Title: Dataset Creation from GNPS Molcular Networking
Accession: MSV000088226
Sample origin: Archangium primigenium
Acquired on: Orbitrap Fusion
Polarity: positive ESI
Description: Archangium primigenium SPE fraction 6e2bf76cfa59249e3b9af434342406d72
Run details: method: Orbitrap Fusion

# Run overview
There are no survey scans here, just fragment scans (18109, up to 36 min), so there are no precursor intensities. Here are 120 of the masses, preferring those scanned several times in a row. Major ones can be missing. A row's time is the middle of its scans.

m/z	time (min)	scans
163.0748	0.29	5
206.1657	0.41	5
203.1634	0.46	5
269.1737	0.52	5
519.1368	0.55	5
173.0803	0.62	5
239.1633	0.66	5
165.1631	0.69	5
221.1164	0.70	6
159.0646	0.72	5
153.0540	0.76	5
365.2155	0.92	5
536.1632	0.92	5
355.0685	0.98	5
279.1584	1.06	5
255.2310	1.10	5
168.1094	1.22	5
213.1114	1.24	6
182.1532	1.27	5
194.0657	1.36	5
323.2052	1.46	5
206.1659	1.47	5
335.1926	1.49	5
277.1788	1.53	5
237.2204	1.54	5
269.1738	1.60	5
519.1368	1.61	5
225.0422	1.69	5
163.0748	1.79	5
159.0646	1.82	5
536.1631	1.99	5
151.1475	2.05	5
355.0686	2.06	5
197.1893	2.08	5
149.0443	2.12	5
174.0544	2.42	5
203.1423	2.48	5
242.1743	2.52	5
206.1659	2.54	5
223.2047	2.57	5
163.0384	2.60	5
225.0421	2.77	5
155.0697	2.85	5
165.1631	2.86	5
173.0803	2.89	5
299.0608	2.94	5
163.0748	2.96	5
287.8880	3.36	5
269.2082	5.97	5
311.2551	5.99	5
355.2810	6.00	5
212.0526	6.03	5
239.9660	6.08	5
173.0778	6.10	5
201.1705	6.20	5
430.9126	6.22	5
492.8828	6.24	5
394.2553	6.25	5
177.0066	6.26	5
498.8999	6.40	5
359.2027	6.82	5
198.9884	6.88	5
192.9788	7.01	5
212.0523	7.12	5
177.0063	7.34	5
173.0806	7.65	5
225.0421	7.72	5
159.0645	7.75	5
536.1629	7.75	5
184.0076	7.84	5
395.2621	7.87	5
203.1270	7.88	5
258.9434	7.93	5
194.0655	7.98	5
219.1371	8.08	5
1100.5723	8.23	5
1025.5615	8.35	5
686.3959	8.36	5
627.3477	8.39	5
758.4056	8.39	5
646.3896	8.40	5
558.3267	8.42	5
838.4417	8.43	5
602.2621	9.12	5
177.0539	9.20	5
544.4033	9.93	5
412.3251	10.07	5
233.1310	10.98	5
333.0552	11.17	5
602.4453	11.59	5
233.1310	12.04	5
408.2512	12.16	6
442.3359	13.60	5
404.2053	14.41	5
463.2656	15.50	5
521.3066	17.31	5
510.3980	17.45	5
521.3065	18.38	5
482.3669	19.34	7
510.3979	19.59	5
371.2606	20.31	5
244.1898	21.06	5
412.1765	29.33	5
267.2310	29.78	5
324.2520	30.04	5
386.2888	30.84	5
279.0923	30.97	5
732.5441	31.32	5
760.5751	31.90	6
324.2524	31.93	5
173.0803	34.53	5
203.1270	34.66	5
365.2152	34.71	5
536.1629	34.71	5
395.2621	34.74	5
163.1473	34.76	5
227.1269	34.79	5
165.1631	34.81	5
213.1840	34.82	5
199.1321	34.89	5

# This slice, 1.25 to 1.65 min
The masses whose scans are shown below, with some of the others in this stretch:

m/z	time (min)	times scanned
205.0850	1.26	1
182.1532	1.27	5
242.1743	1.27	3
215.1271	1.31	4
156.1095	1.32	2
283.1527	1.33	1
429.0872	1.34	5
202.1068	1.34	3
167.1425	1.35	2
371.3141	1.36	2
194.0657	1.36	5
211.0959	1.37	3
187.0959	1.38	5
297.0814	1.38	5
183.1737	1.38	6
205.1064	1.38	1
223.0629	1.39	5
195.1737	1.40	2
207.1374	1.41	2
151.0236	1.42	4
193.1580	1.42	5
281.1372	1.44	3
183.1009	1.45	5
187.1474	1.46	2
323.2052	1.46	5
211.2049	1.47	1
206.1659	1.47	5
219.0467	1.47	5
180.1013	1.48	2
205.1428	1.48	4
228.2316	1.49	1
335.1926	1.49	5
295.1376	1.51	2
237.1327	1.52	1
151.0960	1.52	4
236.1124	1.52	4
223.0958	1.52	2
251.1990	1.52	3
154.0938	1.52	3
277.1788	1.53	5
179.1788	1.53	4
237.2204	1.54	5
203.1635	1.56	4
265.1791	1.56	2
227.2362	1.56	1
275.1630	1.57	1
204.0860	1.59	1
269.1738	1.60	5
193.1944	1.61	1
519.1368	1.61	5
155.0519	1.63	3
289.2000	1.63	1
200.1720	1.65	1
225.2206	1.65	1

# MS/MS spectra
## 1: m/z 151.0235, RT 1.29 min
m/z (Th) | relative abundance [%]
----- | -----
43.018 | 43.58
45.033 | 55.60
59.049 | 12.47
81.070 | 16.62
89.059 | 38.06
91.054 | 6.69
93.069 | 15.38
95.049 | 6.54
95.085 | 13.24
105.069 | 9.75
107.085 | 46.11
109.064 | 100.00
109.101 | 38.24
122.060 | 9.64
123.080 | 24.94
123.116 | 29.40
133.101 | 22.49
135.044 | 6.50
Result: By mass alone: 45.033 C2H5O+, 43.018 C2H3O+. Formula: undetermined. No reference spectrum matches.

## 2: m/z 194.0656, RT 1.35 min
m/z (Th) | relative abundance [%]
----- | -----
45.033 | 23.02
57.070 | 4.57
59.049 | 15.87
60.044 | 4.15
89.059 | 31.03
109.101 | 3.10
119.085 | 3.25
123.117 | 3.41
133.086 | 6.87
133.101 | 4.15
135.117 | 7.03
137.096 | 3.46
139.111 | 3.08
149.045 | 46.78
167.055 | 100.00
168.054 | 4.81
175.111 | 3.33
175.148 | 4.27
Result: Probably not a sample metabolite as such: magnesium adduct ion, MgC8H12NO3+. Confidence 0.85.

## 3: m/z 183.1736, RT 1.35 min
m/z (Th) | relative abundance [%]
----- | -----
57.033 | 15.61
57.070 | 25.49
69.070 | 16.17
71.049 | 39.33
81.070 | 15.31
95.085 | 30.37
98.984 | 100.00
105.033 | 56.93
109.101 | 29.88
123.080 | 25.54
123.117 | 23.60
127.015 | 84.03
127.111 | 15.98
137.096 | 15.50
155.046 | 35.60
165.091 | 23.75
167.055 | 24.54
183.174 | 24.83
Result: C12H23O+; most likely C12H22O as [M+H]+. No structure assigned. Some main peaks are unassigned, so the spectrum may be mixed.

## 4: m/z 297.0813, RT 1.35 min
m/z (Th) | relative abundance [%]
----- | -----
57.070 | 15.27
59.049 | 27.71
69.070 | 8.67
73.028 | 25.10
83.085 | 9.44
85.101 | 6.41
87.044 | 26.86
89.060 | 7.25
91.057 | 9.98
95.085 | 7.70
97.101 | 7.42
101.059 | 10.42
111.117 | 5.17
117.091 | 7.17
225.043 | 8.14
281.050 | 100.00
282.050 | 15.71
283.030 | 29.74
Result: By mass alone: 101.059 C5H9O2+, 95.085 C7H11+, 89.060 C4H9O2+, 87.044 C4H7O2+, 85.101 C6H13+, 83.085 C6H11+, 73.028 C3H5O2+, 69.070 C5H9+, 59.049 C3H7O+, 57.070 C4H9+. Formula: undetermined. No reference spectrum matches.

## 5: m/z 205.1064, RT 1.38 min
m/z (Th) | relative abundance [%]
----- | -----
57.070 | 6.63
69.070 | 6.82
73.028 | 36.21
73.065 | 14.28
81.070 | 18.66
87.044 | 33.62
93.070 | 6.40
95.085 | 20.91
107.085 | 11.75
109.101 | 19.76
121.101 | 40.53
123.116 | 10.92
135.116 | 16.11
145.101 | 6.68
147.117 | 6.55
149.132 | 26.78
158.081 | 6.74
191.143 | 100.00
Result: Ion formula C9H17O5+; adduct and structure open. This ion alone may not settle the call.

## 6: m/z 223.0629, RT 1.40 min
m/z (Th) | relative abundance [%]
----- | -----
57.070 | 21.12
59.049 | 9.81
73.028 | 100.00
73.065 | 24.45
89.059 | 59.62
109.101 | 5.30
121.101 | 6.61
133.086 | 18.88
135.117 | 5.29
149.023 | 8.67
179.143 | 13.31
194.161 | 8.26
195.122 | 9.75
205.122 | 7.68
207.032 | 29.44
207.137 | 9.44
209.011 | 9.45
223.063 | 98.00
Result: By mass alone: 89.059 C4H9O2+, 73.065 C4H9O+, 73.028 C3H5O2+, 59.049 C3H7O+, 57.070 C4H9+. Formula: undetermined. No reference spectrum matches.

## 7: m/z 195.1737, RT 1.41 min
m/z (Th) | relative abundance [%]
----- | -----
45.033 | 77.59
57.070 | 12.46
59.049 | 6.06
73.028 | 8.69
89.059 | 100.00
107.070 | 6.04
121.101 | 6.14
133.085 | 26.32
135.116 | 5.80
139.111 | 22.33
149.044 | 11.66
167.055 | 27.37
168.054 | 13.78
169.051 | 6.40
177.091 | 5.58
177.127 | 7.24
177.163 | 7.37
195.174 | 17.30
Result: C13H23O+; most likely C13H22O as [M+H]+. No structure assigned.

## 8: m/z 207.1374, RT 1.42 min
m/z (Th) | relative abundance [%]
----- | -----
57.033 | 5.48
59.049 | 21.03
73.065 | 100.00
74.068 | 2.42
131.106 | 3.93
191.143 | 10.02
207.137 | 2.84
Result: Ion formula probably C13H19O2+. Confidence 0.84.
Fragment ions: 57.033: C3H5O+ | 59.049: C3H7O+ | 73.065: C4H9O+ | 207.137: C13H19O2+ (precursor)

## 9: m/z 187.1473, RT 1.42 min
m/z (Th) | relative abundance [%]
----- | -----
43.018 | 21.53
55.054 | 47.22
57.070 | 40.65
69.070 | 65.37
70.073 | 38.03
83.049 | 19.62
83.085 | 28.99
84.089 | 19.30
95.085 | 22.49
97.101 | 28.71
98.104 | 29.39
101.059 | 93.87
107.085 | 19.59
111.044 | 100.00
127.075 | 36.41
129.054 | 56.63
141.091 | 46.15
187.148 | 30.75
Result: Ion formula probably C14H19+. This ion alone may not settle the call. Some main peaks are unassigned, so the spectrum may be mixed.

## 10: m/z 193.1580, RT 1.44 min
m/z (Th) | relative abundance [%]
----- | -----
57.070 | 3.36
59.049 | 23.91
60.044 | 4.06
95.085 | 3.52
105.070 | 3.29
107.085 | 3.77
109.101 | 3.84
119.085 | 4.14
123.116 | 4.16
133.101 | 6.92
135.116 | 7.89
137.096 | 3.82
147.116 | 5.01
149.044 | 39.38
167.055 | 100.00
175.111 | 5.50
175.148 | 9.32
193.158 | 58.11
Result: C13H21O+; most likely C13H20O as [M+H]+. No structure assigned. Some main peaks are unassigned, so the spectrum may be mixed.

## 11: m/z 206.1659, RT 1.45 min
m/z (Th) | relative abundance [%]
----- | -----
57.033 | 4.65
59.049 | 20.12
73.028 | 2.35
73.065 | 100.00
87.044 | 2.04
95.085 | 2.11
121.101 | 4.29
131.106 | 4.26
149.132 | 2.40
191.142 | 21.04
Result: Formula: undetermined. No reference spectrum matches.

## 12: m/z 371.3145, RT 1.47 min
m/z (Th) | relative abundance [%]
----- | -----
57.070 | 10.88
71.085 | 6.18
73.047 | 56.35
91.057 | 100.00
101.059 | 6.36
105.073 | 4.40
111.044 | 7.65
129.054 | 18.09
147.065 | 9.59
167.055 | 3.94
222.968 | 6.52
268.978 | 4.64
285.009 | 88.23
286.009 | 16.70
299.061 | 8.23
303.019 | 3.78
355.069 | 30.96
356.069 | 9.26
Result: Ion formula C22H43O4+; adduct and structure open. Some main peaks are unassigned, so the spectrum may be mixed.

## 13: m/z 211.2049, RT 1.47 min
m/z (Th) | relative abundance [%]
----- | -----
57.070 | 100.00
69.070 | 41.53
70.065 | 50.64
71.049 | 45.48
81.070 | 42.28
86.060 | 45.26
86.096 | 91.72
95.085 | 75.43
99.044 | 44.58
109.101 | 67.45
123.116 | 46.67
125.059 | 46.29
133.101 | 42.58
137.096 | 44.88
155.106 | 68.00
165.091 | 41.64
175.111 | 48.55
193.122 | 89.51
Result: By mass alone: 123.116 C9H15+, 109.101 C8H13+, 95.085 C7H11+, 81.070 C6H9+, 71.049 C4H7O+, 69.070 C5H9+, 57.070 C4H9+. Formula: undetermined. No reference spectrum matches.

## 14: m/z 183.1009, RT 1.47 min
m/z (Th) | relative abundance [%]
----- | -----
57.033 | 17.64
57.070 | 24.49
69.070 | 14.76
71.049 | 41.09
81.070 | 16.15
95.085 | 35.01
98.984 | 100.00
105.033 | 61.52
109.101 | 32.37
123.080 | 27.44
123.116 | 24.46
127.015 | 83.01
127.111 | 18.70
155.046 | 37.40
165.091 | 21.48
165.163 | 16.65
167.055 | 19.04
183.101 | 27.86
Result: C10H15O3+; most likely C10H14O3 as [M+H]+. No structure assigned. Confidence 0.78.
Fragment ions: 57.033: C3H5O+ | 57.070: C4H9+ | 69.070: C5H9+ | 71.049: C4H7O+ | 81.070: C6H9+ | 95.085: C7H11+ | 105.033: C7H5O+ | 109.101: C8H13+ | 123.080: C8H11O+ | 127.111: C8H15O+ | 165.091: C10H13O2+ | 183.101: C10H15O3+ (precursor)

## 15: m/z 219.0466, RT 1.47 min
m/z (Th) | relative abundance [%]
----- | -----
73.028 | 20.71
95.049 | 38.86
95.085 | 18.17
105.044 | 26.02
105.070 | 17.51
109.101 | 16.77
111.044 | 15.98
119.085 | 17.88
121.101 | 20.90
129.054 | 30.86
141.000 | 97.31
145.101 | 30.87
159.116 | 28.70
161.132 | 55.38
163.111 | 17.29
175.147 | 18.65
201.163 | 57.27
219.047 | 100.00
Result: Diphenylsulfone, O=S(=O)(c1ccccc1)c1ccccc1; C12H10O2S, [M+H]+. No standard was run.

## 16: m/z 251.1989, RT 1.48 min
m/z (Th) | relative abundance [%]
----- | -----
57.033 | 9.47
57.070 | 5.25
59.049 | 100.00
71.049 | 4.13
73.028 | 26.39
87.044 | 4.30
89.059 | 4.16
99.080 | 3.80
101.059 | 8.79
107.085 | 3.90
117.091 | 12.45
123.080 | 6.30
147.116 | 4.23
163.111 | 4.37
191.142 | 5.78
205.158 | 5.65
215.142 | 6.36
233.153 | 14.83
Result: C16H27O2+; most likely C16H26O2 as [M+H]+. No structure assigned. Confidence 0.77.
Fragment ions: 57.033: C3H5O+ | 57.070: C4H9+ | 59.049: C3H7O+ | 71.049: C4H7O+ | 73.028: C3H5O2+ | 87.044: C4H7O2+ | 101.059: C5H9O2+ | 117.091: C6H13O2+ | 123.080: C8H11O+ | 147.116: C11H15+ | 163.111: C11H15O+ | 191.142: C13H19O+ | 205.158: C14H21O+

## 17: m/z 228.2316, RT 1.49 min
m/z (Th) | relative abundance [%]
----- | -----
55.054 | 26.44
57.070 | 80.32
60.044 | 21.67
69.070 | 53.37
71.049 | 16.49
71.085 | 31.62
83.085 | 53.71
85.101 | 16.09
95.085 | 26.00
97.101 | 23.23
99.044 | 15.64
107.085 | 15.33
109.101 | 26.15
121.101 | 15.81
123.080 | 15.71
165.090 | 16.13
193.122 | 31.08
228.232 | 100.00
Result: Ion formula probably C14H30NO+. Confidence 0.69.
Fragment ions: 55.054: C4H7+ | 57.070: C4H9+ | 60.044: C2H6NO+ | 69.070: C5H9+ | 71.049: C4H7O+ | 71.085: C5H11+ | 83.085: C6H11+ | 85.101: C6H13+ | 95.085: C7H11+ | 97.101: C7H13+ | 107.085: C8H11+ | 109.101: C8H13+ | 121.101: C9H13+ | 228.232: C14H30NO+ (precursor)

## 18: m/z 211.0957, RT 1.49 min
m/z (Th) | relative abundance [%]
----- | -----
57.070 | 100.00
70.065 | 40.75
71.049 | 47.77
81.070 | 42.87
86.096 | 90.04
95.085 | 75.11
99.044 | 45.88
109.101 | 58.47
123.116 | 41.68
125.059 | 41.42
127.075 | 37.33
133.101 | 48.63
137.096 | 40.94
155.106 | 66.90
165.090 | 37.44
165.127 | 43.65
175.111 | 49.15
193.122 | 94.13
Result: Mass differences fit CH2O2 to 165.090, C2H2O3 to 137.096. By mass alone: 165.090 C10H13O2+, 155.106 C9H15O2+, 137.096 C9H13O+, 127.075 C7H11O2+, 125.059 C7H9O2+, 123.116 C9H15+, 109.101 C8H13+, 99.044 C5H7O2+, 95.085 C7H11+, 81.070 C6H9+, 71.049 C4H7O+, 70.065 C4H8N+, 57.070 C4H9+. Formula: undetermined. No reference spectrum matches.

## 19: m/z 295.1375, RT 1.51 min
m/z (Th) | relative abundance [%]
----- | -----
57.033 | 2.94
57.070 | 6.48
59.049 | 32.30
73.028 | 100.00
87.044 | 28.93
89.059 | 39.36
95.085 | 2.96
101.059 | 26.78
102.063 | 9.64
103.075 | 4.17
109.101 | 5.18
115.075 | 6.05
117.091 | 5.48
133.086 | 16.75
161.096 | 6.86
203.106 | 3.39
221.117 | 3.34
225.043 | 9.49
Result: C12H23O8+; most likely C12H22O8 as [M+H]+. No structure assigned. Confidence 0.87.
Fragment ions: 57.070: C4H9+ | 59.049: C3H7O+ | 73.028: C3H5O2+ | 87.044: C4H7O2+ | 89.059: C4H9O2+ | 101.059: C5H9O2+ | 103.075: C5H11O2+ | 109.101: C8H13+ | 115.075: C6H11O2+ | 117.091: C6H13O2+ | 161.096: C11H13O+

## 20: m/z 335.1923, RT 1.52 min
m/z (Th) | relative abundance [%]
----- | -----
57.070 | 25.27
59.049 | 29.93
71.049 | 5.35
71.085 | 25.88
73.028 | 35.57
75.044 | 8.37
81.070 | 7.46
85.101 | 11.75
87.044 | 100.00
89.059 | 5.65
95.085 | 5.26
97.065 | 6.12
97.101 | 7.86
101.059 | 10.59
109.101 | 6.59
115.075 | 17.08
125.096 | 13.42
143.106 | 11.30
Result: By mass alone: 143.106 C8H15O2+, 125.096 C8H13O+, 115.075 C6H11O2+, 109.101 C8H13+, 101.059 C5H9O2+, 97.101 C7H13+, 97.065 C6H9O+, 95.085 C7H11+, 89.059 C4H9O2+, 87.044 C4H7O2+, 85.101 C6H13+, 81.070 C6H9+, 75.044 C3H7O2+, 73.028 C3H5O2+, 71.085 C5H11+, 71.049 C4H7O+, 59.049 C3H7O+, 57.070 C4H9+. Formula: undetermined. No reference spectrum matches.

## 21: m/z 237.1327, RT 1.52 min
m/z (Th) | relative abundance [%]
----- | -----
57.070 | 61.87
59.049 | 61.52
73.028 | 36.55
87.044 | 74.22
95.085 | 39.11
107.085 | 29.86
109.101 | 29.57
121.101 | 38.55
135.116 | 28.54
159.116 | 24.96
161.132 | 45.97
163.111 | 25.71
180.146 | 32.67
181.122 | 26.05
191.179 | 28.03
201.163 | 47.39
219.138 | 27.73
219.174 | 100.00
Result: Mass differences fit C6H12O6 to 57.070. By mass alone: 87.044 C4H7O2+, 73.028 C3H5O2+, 59.049 C3H7O+, 57.070 C4H9+. Formula: undetermined. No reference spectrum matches.

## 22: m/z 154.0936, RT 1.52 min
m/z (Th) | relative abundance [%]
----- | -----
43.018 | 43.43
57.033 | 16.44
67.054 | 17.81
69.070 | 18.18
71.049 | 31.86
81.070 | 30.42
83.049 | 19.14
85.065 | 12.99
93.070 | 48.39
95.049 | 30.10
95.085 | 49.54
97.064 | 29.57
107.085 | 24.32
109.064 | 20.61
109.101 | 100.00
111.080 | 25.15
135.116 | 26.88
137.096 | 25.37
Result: By mass alone: 85.065 C5H9O+, 71.049 C4H7O+, 57.033 C3H5O+, 43.018 C2H3O+. Formula: undetermined. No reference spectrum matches.

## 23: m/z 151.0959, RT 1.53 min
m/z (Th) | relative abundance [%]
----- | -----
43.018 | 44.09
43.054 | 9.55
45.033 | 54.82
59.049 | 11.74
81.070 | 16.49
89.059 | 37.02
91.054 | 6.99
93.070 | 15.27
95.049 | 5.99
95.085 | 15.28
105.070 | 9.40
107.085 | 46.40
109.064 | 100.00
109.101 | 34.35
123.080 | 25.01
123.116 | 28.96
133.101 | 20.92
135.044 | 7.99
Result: C6H15O4+; most likely C6H14O4 as [M+H]+. No structure assigned.

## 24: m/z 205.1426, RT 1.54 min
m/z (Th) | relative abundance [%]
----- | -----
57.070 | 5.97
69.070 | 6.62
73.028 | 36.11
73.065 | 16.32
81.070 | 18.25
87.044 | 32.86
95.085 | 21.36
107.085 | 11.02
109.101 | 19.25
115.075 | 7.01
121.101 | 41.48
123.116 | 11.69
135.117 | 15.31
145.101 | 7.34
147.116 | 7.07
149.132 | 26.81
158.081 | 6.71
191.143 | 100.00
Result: Ion formula C10H21O4+; adduct and structure open. Confidence 0.97.
Fragment ions: 57.070: C4H9+ | 69.070: C5H9+ | 73.028: C3H5O2+ | 73.065: C4H9O+ | 81.070: C6H9+ | 87.044: C4H7O2+ | 95.085: C7H11+ | 107.085: C8H11+ | 109.101: C8H13+ | 115.075: C6H11O2+ | 121.101: C9H13+ | 123.116: C9H15+

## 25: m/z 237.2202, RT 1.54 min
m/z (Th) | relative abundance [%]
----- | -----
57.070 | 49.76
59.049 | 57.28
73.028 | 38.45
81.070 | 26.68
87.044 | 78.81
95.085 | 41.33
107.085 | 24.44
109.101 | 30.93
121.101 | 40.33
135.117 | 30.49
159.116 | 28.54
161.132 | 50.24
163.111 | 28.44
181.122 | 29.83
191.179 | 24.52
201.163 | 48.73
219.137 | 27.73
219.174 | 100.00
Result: C16H29O+; most likely C16H28O as [M+H]+. No structure assigned. Confidence 0.90.
Fragment ions: 57.070: C4H9+ | 59.049: C3H7O+ | 81.070: C6H9+ | 95.085: C7H11+ | 107.085: C8H11+ | 109.101: C8H13+ | 121.101: C9H13+ | 135.117: C10H15+ | 191.179: C14H23+

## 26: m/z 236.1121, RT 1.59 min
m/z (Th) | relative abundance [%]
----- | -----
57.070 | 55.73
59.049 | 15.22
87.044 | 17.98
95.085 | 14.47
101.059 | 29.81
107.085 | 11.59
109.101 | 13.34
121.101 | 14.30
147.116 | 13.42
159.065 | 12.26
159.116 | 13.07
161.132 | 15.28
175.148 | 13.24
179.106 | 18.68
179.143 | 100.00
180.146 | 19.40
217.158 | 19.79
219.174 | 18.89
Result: Ion formula probably C9H18NO6+.

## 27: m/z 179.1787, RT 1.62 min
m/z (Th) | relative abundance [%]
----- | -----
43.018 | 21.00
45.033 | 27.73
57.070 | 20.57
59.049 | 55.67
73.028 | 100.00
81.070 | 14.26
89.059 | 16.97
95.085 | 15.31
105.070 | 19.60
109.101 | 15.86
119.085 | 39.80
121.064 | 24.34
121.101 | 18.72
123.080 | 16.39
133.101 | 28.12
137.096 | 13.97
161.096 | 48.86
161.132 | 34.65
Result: Ion formula probably C13H23+. This spectrum alone may not be enough to confirm it.

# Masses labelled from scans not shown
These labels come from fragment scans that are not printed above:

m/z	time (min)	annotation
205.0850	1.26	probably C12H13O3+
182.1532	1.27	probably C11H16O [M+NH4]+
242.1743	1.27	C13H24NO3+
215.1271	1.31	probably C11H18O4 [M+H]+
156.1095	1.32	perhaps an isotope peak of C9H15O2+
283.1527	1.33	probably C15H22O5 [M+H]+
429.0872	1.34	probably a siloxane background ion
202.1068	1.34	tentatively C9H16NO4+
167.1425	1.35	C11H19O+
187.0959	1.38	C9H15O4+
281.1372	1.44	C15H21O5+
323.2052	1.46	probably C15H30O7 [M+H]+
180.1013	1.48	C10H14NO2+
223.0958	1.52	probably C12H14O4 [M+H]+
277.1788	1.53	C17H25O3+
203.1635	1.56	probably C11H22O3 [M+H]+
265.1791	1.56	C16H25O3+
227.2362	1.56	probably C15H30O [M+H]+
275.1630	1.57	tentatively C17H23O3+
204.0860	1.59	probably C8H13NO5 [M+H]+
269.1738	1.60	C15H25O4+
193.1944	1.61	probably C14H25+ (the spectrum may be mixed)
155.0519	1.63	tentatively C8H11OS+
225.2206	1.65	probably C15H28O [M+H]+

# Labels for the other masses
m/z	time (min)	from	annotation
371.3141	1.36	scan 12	probably C22H43O4+ (the spectrum may be mixed)
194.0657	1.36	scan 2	probably a magnesium adduct ion
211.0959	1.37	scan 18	unknown
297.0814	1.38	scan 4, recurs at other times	unknown (perhaps background, or a peak's tail)
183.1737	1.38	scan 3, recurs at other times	probably C12H22O [M+H]+ (the spectrum may be mixed) (perhaps background, or a peak's tail)
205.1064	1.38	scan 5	probably C9H17O5+
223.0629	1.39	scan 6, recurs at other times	unknown (perhaps background, or a peak's tail)
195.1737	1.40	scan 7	probably C13H22O [M+H]+
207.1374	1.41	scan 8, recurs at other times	tentatively C13H19O2+ (perhaps background, or a peak's tail)
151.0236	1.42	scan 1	unknown
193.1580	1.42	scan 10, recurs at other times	probably C13H20O [M+H]+ (the spectrum may be mixed) (perhaps background, or a peak's tail)
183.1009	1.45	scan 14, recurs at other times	probably C10H14O3 [M+H]+ (perhaps background, or a peak's tail)
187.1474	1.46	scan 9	tentatively C14H19+ (the spectrum may be mixed)
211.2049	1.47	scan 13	unknown
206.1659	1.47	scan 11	unknown
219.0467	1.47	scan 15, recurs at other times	likely Diphenylsulfone, C12H10O2S [M+H]+, usually a lab contaminant (perhaps background, or a peak's tail)
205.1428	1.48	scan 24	C10H21O4+
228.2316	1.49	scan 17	tentatively C14H30NO+
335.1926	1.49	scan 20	unknown
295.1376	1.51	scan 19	probably C12H22O8 [M+H]+
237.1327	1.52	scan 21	unknown
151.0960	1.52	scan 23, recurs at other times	probably C6H14O4 [M+H]+ (perhaps background, or a peak's tail)
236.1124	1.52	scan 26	tentatively C9H18NO6+
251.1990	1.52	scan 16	probably C16H26O2 [M+H]+
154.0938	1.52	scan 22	unknown
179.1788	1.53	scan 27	tentatively C13H23+
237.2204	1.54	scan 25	probably C16H28O [M+H]+
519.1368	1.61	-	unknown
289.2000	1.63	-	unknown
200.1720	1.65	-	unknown